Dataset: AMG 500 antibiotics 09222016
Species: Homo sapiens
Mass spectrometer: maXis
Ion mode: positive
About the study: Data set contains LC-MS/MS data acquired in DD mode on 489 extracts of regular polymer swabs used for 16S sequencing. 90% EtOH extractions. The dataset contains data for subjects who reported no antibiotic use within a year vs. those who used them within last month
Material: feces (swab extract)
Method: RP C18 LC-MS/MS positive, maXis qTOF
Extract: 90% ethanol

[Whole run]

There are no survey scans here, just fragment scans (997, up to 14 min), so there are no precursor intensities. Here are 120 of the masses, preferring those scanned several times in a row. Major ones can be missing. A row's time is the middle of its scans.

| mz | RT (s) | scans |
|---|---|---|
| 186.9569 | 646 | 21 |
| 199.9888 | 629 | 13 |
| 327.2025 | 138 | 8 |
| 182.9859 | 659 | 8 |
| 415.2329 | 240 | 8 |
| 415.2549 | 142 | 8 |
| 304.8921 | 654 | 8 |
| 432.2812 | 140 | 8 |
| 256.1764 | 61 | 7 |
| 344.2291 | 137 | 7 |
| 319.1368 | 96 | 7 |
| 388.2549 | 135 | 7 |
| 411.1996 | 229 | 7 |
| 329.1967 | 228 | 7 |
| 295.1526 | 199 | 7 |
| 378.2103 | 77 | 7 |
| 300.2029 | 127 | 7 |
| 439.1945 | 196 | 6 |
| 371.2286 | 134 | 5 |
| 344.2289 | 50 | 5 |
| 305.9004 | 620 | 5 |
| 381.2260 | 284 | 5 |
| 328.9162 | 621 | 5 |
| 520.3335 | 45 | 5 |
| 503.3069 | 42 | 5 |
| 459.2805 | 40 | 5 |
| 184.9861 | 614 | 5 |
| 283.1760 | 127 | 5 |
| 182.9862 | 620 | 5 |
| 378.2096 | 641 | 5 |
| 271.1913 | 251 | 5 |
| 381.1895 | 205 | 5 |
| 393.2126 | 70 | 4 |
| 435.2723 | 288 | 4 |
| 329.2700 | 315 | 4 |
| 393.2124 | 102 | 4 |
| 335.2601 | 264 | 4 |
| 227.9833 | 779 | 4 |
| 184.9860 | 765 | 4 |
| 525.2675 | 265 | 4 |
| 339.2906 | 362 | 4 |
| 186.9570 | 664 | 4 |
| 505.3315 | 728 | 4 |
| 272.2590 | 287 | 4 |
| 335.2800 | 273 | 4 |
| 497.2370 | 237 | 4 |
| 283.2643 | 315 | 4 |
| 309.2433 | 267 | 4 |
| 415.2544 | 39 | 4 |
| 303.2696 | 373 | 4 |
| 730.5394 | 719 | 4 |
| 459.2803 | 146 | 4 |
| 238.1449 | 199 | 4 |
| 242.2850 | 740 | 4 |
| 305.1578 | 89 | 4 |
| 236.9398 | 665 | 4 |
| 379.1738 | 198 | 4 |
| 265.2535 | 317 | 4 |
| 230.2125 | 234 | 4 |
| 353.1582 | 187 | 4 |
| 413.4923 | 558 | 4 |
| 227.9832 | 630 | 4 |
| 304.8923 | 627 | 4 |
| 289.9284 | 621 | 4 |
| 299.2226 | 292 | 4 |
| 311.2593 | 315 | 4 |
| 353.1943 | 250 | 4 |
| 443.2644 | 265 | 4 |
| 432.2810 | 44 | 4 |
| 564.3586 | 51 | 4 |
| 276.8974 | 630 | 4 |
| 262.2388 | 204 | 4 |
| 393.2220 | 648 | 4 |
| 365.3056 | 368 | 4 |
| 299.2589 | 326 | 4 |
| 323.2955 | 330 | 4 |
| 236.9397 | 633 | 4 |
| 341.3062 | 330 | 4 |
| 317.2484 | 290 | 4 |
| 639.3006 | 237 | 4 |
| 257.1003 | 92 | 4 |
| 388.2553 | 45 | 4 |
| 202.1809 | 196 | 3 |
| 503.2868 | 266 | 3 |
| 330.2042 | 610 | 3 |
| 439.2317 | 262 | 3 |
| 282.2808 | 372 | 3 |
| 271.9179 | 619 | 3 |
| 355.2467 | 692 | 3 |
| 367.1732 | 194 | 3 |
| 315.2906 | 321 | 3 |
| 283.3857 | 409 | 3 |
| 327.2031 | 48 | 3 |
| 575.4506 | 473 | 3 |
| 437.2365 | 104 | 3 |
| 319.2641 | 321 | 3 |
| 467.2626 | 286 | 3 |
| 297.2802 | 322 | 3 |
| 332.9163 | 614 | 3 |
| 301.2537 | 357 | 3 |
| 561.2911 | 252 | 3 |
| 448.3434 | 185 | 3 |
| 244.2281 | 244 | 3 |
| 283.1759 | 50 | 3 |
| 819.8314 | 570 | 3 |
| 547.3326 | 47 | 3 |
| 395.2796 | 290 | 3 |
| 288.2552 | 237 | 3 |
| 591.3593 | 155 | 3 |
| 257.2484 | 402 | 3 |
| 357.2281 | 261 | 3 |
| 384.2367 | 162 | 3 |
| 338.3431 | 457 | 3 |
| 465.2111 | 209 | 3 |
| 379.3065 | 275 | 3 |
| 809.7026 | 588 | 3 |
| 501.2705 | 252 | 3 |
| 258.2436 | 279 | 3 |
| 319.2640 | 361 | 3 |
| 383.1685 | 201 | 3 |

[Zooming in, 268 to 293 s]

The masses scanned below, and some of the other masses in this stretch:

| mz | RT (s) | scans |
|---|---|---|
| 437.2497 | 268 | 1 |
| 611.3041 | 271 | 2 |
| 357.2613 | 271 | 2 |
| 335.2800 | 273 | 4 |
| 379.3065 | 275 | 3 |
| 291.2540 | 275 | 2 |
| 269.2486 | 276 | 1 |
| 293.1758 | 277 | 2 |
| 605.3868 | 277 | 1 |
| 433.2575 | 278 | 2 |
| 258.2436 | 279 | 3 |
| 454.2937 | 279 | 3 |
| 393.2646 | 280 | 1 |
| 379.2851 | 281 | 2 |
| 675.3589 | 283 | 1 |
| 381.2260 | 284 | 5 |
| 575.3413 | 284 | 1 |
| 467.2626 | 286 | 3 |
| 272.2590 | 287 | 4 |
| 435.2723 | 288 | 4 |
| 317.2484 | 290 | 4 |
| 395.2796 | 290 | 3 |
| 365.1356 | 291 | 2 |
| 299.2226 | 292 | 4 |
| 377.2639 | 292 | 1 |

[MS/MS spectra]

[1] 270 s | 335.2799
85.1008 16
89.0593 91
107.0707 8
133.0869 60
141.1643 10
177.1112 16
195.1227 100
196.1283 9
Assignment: Tentatively 2-[2-[2-(2-decoxyethoxy)ethoxy]ethoxy]ethanol, CCCCCCCCCCOCCOCCOCCOCCO or a related isomer (C18H38O5, [M+H]+).
Assigned peaks: 85.1008: C6H13+ | 107.0707: C4H11O3+ | 141.1643: C10H21+ | 195.1227: C8H19O5+

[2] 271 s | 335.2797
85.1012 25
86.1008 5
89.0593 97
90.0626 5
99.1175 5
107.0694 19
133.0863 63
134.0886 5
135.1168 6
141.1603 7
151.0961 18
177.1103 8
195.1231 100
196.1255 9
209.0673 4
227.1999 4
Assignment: Tentatively 2-[2-[2-(2-decoxyethoxy)ethoxy]ethoxy]ethanol, CCCCCCCCCCOCCOCCOCCOCCO or a related isomer (C18H38O5, [M+H]+).
Assigned peaks: 85.1012: C6H13+ | 99.1175: C7H15+ | 107.0694: C4H11O3+ | 135.1168: C10H15+ | 151.0961: C6H15O4+ | 195.1231: C8H19O5+

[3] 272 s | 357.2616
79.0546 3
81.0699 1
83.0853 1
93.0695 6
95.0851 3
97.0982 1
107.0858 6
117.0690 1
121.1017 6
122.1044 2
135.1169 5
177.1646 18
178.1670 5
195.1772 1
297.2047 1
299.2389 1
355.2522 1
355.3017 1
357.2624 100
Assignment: Elutes with scan 1, and together they fit one molecule, C18H38O5, as [M+H]+ there and [M+Na]+ here. Tentatively 2-[2-[2-(2-decoxyethoxy)ethoxy]ethoxy]ethanol, CCCCCCCCCCOCCOCCOCCOCCO or a related isomer (C18H38O5, [M+Na]+). Class: Organooxygen compounds. Another ion of the same compound would help confirm this.
Assigned peaks: 79.0546: C6H7+ | 81.0699: C6H9+ | 83.0853: C6H11+ | 93.0695: C7H9+ | 95.0851: C7H11+ | 107.0858: C8H11+ | 117.0690: C9H9+ | 121.1017: C9H13+ | 135.1169: C10H15+ | 177.1646: C13H21+ | 297.2047: C15H30NaO4+ | 357.2624: precursor

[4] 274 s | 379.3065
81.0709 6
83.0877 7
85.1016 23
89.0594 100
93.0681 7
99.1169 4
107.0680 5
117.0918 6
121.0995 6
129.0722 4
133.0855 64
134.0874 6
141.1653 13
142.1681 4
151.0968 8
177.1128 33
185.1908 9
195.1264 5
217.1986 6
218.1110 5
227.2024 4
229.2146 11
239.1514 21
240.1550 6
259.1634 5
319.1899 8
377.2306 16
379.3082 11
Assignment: Ion C20H43O6+, likely [M+H]+ of C20H42O6; structure open. Class: Organooxygen compounds.
Assigned peaks: 81.0709: C6H9+ | 85.1016: C6H13+ | 89.0594: C4H9O2+ | 99.1169: C7H15+ | 117.0918: C6H13O2+ | 133.0855: C6H13O3+ | 151.0968: C6H15O4+ | 177.1128: C8H17O4+ | 185.1908: C12H25O+ | 379.3082: precursor

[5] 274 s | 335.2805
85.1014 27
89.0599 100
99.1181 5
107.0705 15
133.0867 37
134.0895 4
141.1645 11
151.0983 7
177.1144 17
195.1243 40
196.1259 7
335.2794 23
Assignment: Tentatively 2-[2-[2-(2-decoxyethoxy)ethoxy]ethoxy]ethanol, CCCCCCCCCCOCCOCCOCCOCCO or a related isomer (C18H38O5, [M+H]+).
Assigned peaks: 85.1014: C6H13+ | 107.0705: C4H11O3+ | 141.1645: C10H21+ | 335.2794: precursor

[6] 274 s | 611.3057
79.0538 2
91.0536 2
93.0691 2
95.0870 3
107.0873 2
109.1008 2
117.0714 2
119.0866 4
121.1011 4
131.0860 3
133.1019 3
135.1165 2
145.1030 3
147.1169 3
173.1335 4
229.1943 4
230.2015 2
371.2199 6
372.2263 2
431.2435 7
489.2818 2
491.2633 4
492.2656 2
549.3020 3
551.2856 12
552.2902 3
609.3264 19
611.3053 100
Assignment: Mass differences fit C2H4O2 to 551.2856, C6H12O6 to 431.2435. Low-mass fragments fit 173.1335 C13H17+, 147.1169 C11H15+, 135.1165 C10H15+, 133.1019 C10H13+, 131.0860 C10H11+, 121.1011 C9H13+, 119.0866 C9H11+, 109.1008 C8H13+, 93.0691 C7H9+, 91.0536 C7H7+, 79.0538 C6H7+. No formula scored well. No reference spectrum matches.

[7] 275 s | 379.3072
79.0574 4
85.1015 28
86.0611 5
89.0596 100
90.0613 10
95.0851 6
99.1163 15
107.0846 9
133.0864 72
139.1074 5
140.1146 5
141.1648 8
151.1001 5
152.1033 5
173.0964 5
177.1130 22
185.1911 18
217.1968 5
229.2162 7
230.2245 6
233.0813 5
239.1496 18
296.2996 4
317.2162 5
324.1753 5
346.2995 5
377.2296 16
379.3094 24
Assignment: Ion C20H43O6+, likely [M+H]+ of C20H42O6; structure open.
Assigned peaks: 85.1015: C6H13+ | 89.0596: C4H9O2+ | 95.0851: C7H11+ | 99.1163: C7H15+ | 107.0846: C8H11+ | 133.0864: C6H13O3+ | 141.1648: C10H21+ | 177.1130: C8H17O4+ | 185.1911: C12H25O+ | 229.2162: C14H29O2+ | 239.1496: C10H23O6+ | 379.3094: precursor

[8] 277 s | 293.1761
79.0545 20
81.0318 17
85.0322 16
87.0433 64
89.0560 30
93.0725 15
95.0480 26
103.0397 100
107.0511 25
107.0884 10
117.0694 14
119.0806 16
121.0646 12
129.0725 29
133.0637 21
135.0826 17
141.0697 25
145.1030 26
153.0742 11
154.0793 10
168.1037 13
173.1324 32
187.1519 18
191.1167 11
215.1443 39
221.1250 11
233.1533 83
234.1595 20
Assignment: Tentative composition C17H25O4+.
Assigned peaks: 79.0545: C6H7+ | 87.0433: C4H7O2+ | 103.0397: C4H7O3+ | 117.0694: C9H9+ | 121.0646: C8H9O+ | 141.0697: C11H9+ | 173.1324: C13H17+ | 215.1443: C15H19O+ | 233.1533: C15H21O2+

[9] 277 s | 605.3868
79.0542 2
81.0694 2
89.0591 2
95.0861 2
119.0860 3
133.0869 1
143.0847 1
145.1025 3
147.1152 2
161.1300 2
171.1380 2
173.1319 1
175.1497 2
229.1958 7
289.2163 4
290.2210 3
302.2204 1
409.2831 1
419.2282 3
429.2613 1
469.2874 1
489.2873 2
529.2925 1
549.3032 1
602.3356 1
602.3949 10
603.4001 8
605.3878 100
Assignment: Low-mass fragments fit 173.1319 C13H17+, 133.0869 C6H13O3+, 119.0860 C9H11+, 95.0861 C7H11+, 89.0591 C4H9O2+, 81.0694 C6H9+, 79.0542 C6H7+. Often a marker: 89.0591 (polyethylene glycol unit); isomers are possible. No formula scored well. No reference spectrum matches.

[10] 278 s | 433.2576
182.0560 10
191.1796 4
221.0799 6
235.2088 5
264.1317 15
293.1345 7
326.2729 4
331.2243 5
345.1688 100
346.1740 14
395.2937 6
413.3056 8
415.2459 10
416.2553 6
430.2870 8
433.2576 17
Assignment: Ion C25H37O6+, likely [M+H]+ of C25H36O6; structure open.
Assigned peaks: 191.1796: C14H23+ | 221.0799: C12H13O4+ | 345.1688: C20H25O5+ | 415.2459: C25H35O5+ | 433.2576: precursor

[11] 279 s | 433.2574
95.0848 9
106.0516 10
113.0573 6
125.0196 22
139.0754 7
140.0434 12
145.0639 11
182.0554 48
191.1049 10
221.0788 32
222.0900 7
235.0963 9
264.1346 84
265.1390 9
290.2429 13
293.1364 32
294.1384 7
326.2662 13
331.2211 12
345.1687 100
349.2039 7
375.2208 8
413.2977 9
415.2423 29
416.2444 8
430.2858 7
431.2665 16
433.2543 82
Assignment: Low-mass fragments fit 95.0848 C7H11+. No formula scored well. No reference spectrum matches.

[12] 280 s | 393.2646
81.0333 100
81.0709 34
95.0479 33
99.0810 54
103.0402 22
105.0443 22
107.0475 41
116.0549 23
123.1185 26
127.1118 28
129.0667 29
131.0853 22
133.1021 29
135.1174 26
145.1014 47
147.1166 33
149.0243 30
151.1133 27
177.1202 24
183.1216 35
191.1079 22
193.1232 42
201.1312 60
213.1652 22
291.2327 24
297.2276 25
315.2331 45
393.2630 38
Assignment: Tentative composition C23H37O5+.
Assigned peaks: 81.0333: C5H5O+ | 81.0709: C6H9+ | 99.0810: C6H11O+ | 127.1118: C8H15O+ | 131.0853: C10H11+ | 133.1021: C10H13+ | 135.1174: C10H15+ | 145.1014: C11H13+ | 147.1166: C11H15+ | 149.0243: C8H5O3+ | 191.1079: C12H15O2+ | 193.1232: C12H17O2+ | 213.1652: C16H21+ | 291.2327: C19H31O2+ | 315.2331: C21H31O2+ | 393.2630: precursor

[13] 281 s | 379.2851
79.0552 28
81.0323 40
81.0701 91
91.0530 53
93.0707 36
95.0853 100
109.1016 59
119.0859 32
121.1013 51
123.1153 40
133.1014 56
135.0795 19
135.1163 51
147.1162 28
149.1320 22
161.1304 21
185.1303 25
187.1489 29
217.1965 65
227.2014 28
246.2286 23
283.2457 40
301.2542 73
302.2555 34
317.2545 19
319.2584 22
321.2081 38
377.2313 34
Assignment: Tentative composition C23H39O4+.
Assigned peaks: 79.0552: C6H7+ | 81.0701: C6H9+ | 93.0707: C7H9+ | 95.0853: C7H11+ | 109.1016: C8H13+ | 119.0859: C9H11+ | 121.1013: C9H13+ | 133.1014: C10H13+ | 135.0795: C9H11O+ | 135.1163: C10H15+ | 147.1162: C11H15+ | 149.1320: C11H17+ | 187.1489: C14H19+ | 217.1965: C16H25+ | 227.2014: C14H27O2+ | 301.2542: C21H33O+ | 321.2081: C19H29O4+

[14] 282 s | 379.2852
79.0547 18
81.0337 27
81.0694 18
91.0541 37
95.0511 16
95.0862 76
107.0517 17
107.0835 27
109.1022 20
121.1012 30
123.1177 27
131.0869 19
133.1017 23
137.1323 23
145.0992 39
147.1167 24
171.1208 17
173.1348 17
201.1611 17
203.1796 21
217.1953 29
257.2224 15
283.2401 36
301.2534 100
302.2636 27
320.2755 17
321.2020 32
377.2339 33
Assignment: Tentative composition C23H39O4+.
Assigned peaks: 79.0547: C6H7+ | 81.0337: C5H5O+ | 81.0694: C6H9+ | 91.0541: C7H7+ | 95.0862: C7H11+ | 109.1022: C8H13+ | 121.1012: C9H13+ | 123.1177: C9H15+ | 133.1017: C10H13+ | 137.1323: C10H17+ | 147.1167: C11H15+ | 203.1796: C15H23+ | 217.1953: C16H25+ | 301.2534: C21H33O+

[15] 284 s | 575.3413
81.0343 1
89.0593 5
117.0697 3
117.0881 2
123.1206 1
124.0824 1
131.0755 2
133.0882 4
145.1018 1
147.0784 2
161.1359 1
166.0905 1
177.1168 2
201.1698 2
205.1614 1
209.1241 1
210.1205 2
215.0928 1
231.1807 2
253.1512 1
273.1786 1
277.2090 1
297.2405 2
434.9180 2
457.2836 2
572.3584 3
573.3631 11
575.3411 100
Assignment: Low-mass fragments fit 145.1018 C11H13+, 117.0697 C9H9+, 89.0593 C4H9O2+, 81.0343 C5H5O+. Often a marker: 89.0593 (polyethylene glycol unit); isomers are possible. No formula scored well. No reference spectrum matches.

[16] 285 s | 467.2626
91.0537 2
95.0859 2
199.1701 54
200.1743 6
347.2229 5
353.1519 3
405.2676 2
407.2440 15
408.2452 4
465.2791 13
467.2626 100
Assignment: Ion C23H40NaO8+, likely [M+Na]+ of C23H40O8; structure open.
Assigned peaks: 91.0537: C7H7+ | 95.0859: C7H11+ | 199.1701: C12H23O2+ | 347.2229: C21H31O4+ | 407.2440: C23H35O6+ | 467.2626: precursor

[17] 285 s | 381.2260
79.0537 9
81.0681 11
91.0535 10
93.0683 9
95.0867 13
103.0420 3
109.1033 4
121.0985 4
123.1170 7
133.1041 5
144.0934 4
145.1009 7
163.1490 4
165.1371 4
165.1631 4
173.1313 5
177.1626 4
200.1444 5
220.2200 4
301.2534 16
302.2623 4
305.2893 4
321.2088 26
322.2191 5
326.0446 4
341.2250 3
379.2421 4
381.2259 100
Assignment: The ion is C19H34NaO6+. This scan alone may not settle the call.

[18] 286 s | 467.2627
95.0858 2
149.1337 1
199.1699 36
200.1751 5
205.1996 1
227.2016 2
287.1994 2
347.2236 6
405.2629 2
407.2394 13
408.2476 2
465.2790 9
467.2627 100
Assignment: Ion C23H40NaO8+, likely [M+Na]+ of C23H40O8; structure open.
Assigned peaks: 95.0858: C7H11+ | 199.1699: C12H23O2+ | 227.2016: C14H27O2+ | 287.1994: C17H28NaO2+ | 347.2236: C21H31O4+ | 405.2629: C22H38NaO5+ | 407.2394: C21H36NaO6+ | 467.2627: precursor

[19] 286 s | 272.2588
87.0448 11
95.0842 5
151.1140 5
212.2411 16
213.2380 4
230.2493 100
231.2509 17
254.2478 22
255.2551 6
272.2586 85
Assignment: Ion C16H34NO2+, likely [M+H]+ of C16H33NO2; structure open. This scan alone may not settle the call.
Assigned peaks: 87.0448: C4H7O2+ | 230.2493: C14H32NO+ | 254.2478: C16H32NO+ | 272.2586: precursor
Ranked candidates for C16H33NO2 [M+H]+: CC(=O)NCCCCCCCCCCCCCCO (in silico) 6% | CCCCCCCCCCCCC(CO)NC(C)=O (in silico) 4% | none of these 90%

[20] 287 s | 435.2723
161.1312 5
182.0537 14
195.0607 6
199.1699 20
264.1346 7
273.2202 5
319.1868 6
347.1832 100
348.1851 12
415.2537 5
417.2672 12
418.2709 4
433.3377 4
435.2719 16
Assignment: Tentative composition C23H40NaO6+. The call may need more than this one scan.
Assigned peaks: 199.1699: C12H23O2+ | 319.1868: C17H28NaO4+ | 347.1832: C18H28NaO5+ | 435.2719: precursor

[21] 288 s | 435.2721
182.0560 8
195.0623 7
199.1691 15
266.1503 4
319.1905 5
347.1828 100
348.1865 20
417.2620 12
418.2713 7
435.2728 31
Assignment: Tentative composition C23H40NaO6+. The call may need more than this one scan.
Assigned peaks: 195.0623: C8H12NaO4+ | 199.1691: C12H23O2+ | 347.1828: C18H28NaO5+ | 417.2620: C23H38NaO5+ | 435.2728: precursor

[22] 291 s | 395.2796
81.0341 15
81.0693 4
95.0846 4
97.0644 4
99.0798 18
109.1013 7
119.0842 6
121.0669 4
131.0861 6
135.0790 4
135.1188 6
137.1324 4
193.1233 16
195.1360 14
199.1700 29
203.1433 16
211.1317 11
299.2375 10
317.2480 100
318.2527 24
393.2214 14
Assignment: Tentative composition C23H39O5+.
Assigned peaks: 81.0341: C5H5O+ | 81.0693: C6H9+ | 95.0846: C7H11+ | 97.0644: C6H9O+ | 99.0798: C6H11O+ | 109.1013: C8H13+ | 131.0861: C10H11+ | 137.1324: C10H17+ | 193.1233: C12H17O2+ | 199.1700: C12H23O2+ | 203.1433: C14H19O+ | 211.1317: C12H19O3+ | 299.2375: C21H31O+ | 317.2480: C21H33O2+

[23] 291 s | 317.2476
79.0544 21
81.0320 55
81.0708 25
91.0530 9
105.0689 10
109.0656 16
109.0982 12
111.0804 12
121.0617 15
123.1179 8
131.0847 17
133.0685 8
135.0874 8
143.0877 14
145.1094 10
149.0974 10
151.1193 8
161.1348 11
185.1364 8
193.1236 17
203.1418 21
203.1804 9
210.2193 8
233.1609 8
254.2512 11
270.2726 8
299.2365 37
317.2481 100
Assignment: Ion C21H33O2+, likely [M+H]+ of C21H32O2; structure open.

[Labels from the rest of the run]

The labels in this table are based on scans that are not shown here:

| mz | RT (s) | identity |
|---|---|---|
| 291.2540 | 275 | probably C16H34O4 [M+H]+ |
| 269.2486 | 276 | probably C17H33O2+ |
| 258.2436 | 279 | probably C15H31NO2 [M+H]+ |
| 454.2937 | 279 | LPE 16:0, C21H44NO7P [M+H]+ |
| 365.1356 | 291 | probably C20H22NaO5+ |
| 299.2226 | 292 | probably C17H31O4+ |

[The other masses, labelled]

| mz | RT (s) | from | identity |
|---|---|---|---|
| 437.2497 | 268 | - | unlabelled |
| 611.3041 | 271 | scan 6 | unlabelled |
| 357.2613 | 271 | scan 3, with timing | probably [M+Na]+ of the molecule that gives 335.2800 (C18H38O5), usually a lab contaminant |
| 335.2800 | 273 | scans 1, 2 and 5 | tentatively 2-[2-[2-(2-decoxyethoxy)ethoxy]ethoxy]ethanol or an isomer, C18H38O5 [M+H]+, usually a lab contaminant |
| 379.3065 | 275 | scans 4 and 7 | probably C20H42O6 [M+H]+ |
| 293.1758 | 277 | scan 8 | tentatively C17H25O4+ |
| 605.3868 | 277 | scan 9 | unlabelled |
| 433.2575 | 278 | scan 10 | probably C25H36O6 [M+H]+ |
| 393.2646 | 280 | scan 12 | tentatively C23H37O5+ |
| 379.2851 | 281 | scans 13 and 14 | tentatively C23H39O4+ |
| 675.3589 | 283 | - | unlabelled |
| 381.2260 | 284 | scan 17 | probably C19H34NaO6+ |
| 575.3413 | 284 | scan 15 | unlabelled |
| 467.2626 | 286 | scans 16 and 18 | probably C23H40O8 [M+Na]+ |
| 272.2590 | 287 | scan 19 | probably C16H33NO2 [M+H]+ |
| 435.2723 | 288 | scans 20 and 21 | tentatively C23H40NaO6+ |
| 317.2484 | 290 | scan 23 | probably C21H32O2 [M+H]+ |
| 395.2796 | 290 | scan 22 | tentatively C23H39O5+ |
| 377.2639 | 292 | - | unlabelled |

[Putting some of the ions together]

- At 273 s, 2 masses probably come from one molecule, tentatively 2-[2-[2-(2-decoxyethoxy)ethoxy]ethoxy]ethanol or an isomer (C18H38O5), usually a lab contaminant: 335.2800 [M+H]+ and 357.2613 [M+Na]+.